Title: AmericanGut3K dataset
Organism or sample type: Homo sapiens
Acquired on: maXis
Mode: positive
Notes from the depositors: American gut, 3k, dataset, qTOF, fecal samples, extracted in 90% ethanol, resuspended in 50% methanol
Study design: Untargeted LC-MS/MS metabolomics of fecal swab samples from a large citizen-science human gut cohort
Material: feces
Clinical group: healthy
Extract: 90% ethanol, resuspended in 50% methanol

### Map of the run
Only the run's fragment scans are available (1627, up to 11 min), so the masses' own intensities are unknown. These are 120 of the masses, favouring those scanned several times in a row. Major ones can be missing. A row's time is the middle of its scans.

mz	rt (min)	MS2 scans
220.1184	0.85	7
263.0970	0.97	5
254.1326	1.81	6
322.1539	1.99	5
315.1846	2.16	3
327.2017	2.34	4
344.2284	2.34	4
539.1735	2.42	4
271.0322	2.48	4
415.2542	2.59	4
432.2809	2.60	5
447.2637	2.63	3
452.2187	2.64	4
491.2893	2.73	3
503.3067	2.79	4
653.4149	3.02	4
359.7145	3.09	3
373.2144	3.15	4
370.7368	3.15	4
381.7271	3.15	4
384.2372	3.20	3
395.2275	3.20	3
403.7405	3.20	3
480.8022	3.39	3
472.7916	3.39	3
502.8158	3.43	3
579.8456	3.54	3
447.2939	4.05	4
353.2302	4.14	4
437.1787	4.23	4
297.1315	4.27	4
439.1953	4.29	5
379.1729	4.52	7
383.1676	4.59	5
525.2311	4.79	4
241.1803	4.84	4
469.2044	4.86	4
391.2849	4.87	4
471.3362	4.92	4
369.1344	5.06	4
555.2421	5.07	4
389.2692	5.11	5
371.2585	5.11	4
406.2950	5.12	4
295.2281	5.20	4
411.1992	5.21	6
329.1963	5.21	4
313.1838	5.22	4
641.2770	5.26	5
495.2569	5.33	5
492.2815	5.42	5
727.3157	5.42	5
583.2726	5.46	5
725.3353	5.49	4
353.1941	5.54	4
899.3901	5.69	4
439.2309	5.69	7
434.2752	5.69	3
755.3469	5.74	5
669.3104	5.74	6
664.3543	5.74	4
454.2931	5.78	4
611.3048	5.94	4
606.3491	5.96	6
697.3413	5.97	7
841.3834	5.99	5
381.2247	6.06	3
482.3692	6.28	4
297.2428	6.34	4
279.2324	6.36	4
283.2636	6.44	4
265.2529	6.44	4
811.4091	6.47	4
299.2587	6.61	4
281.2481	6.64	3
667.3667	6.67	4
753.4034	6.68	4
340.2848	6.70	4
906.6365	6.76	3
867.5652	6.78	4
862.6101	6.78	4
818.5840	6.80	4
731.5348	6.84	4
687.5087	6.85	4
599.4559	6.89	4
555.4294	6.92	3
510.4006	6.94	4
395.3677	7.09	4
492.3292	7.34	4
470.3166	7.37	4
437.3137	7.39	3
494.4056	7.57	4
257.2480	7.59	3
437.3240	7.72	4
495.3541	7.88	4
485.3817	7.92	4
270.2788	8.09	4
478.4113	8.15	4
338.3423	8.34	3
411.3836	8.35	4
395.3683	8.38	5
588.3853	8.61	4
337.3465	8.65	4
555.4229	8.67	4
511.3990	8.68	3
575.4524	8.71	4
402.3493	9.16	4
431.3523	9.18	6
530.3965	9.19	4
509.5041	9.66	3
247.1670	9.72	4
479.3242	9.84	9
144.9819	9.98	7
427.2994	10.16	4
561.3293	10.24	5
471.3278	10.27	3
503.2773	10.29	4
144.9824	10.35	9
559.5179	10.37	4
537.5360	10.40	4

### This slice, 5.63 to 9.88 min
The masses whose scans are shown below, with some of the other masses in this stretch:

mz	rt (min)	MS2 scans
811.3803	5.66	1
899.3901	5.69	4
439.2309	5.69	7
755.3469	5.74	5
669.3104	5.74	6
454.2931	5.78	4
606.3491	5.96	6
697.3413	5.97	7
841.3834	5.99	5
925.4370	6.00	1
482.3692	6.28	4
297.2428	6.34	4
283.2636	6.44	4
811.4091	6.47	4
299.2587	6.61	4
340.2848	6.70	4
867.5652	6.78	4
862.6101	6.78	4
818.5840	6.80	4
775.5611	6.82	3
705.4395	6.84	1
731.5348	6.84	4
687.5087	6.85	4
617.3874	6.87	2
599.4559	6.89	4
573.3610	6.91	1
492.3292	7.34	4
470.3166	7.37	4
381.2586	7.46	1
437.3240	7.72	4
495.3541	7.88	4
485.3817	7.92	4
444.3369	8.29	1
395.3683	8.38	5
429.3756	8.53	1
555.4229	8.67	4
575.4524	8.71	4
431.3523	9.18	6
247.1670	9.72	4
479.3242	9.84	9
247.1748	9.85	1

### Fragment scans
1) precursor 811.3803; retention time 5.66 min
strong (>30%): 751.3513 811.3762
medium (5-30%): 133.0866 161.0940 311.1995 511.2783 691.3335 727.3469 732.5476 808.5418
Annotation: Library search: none. Formula: undetermined.

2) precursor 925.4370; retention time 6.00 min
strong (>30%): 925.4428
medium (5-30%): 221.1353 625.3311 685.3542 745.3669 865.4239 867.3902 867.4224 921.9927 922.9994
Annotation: Ion formula probably C44H70NaO19+. A better scan would help confirm this. Confidence 0.86.
Peak formulas, by exact mass:
- 625.3311: C34H50NaO9+
- 685.3542: C36H54NaO11+
- 745.3669: C36H57O16+
- 865.4239: C44H65O17+
- 925.4428: C44H70NaO19+ precursor

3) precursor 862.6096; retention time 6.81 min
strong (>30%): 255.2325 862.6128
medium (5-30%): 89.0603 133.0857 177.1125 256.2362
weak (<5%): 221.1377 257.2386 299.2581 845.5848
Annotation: [M+NH4]+ of C42H84O16; probably CCCCCCCCCCCCCC(=O)OCCOCCOCCOCCOCCOCCOCCOCCOCCOCCOCCOCCOCCOCCO or a near isomer. Confidence 0.78. Likely class: Fatty Acyls.
Peak formulas, by exact mass:
- 89.0603: C4H9O2+
- 255.2325: C16H31O2+
- 862.6128: C42H88NO16+ precursor

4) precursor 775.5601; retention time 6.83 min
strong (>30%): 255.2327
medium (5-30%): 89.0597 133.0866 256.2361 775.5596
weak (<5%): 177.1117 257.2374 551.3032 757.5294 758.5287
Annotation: Ion formula probably C39H81O14+. What was isolated is the M+2 isotope of that ion. Confidence 0.68.

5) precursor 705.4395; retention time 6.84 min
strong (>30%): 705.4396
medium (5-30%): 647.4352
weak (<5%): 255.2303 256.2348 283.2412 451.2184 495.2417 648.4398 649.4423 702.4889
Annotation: Ion formula probably C36H65O13+. A better scan would help confirm this. Confidence 0.67.
Peak formulas, by exact mass:
- 255.2303: C16H31O2+
- 283.2412: C21H31+
- 451.2184: C20H35O11+
- 495.2417: C22H39O12+
- 647.4352: C34H63O11+ (loss of C2H2O2)
- 705.4396: C36H65O13+ precursor
Ranked candidates for C36H64O13 [M+H]+:
- CCCCCCCOCCOCCOCCOCCOCCOCCOCCOCCOCCOCCOCCOc1ccc(C=O)cc1: 13%
- CCCCCCCC(=O)OCCOCCOCCOCCOCCOCCOCCOCCOCCOCCOCCOc1ccccc1: 6%
- CCCCCCC(=O)OCCOCCOCCOCCOCCOCCOCCOCCOCCOCCOCCOCc1ccccc1: 4%
- something else: 77%

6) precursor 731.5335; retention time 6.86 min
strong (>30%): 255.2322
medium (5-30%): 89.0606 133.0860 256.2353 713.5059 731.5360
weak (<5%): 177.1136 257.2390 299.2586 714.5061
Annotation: Ion formula probably C37H77O13+. What was isolated is the M+2 isotope of that ion. Confidence 0.72.

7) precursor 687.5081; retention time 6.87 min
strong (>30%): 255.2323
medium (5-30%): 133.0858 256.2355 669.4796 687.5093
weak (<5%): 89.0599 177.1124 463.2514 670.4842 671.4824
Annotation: Ion formula probably C35H73O12+. What was isolated is the M+2 isotope of that ion. Confidence 0.70.

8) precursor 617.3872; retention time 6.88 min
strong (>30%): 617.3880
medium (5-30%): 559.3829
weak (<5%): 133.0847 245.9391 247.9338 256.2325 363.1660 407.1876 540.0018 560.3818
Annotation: Ion formula probably C30H58NaO11+. A better scan would help confirm this.

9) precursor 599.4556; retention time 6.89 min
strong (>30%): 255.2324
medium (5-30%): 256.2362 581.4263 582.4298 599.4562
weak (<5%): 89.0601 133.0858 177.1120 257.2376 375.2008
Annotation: Ion formula probably C31H65O10+. What was isolated is the M+2 isotope of that ion. Confidence 0.70.

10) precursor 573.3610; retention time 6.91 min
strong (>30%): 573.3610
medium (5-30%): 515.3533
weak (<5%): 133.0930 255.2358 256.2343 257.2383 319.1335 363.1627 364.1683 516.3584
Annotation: Likely formula C28H54O10 ([M+Na]+, ion C28H54NaO10+).

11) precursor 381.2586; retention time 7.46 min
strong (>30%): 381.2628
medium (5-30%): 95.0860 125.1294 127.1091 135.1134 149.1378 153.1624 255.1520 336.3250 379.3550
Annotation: Ion formula probably C20H38NaO5+. Another ion of the same compound would help confirm this.

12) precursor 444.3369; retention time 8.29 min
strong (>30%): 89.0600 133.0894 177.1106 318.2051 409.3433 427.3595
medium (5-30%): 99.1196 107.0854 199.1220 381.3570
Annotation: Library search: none. Formula: undetermined. Fragments with one fitting formula: 107.0854 C8H11+, 89.0600 C4H9O2+. Often a marker: 89.0600 (polyethylene glycol unit); isomers are possible.

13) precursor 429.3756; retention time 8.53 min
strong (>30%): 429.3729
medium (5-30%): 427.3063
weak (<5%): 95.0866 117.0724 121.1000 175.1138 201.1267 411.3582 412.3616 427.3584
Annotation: Ion formula probably C29H49O2+. A better scan would help confirm this.

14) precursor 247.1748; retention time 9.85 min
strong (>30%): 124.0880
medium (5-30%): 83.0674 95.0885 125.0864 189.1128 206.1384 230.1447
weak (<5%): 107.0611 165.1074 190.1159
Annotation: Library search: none. Tentative formulas, best first: C10H23N4O3+, score 0.26.

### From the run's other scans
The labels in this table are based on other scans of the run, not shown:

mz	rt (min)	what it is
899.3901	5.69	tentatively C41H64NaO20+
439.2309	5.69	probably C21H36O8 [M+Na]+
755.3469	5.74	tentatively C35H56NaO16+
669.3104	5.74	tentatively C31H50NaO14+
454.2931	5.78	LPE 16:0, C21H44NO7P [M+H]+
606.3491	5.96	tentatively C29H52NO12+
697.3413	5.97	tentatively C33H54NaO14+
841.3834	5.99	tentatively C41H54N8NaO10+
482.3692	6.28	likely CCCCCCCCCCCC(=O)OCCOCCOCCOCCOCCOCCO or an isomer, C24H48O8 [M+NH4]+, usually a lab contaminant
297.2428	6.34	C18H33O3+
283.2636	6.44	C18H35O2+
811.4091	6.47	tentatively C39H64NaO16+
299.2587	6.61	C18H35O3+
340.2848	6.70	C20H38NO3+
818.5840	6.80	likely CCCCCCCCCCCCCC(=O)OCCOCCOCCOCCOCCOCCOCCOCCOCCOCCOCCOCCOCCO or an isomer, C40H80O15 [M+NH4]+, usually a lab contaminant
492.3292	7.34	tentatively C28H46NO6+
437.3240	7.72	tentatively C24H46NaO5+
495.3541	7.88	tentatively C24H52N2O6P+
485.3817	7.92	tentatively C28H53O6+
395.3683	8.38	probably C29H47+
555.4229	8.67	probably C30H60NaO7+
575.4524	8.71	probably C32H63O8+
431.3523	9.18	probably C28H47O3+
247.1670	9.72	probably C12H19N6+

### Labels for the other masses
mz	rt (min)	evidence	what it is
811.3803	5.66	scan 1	unknown
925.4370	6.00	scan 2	tentatively C44H70NaO19+
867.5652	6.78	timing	probably [M+Na]+ of the molecule that gives 862.6101 (C42H84O16), usually a lab contaminant
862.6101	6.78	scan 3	likely CCCCCCCCCCCCCC(=O)OCCOCCOCCOCCOCCOCCOCCOCCOCCOCCOCCOCCOCCOCCO or an isomer, C42H84O16 [M+NH4]+, usually a lab contaminant
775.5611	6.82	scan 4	perhaps an isotope peak of C39H81O14+
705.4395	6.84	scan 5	tentatively C36H65O13+, in a PEG-type series, so probably a contaminant
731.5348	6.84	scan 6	perhaps an isotope peak of C37H77O13+
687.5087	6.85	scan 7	perhaps an isotope peak of C35H73O12+
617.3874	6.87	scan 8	tentatively C30H58NaO11+, in a PEG-type series, so probably a contaminant
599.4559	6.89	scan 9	perhaps an isotope peak of C31H65O10+
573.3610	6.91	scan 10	probably C28H54O10 [M+Na]+, in a PEG-type series, so probably a contaminant
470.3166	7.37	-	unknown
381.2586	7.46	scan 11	tentatively C20H38NaO5+
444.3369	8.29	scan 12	unknown
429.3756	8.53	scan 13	tentatively C29H49O2+
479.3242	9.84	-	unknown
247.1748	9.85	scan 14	unknown

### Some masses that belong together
- At 6.78 min, 2 masses probably come from one molecule, likely CCCCCCCCCCCCCC(=O)OCCOCCOCCOCCOCCOCCOCCOCCOCCOCCOCCOCCOCCOCCO or an isomer (C42H84O16), usually a lab contaminant: 862.6101 [M+NH4]+ and 867.5652 [M+Na]+.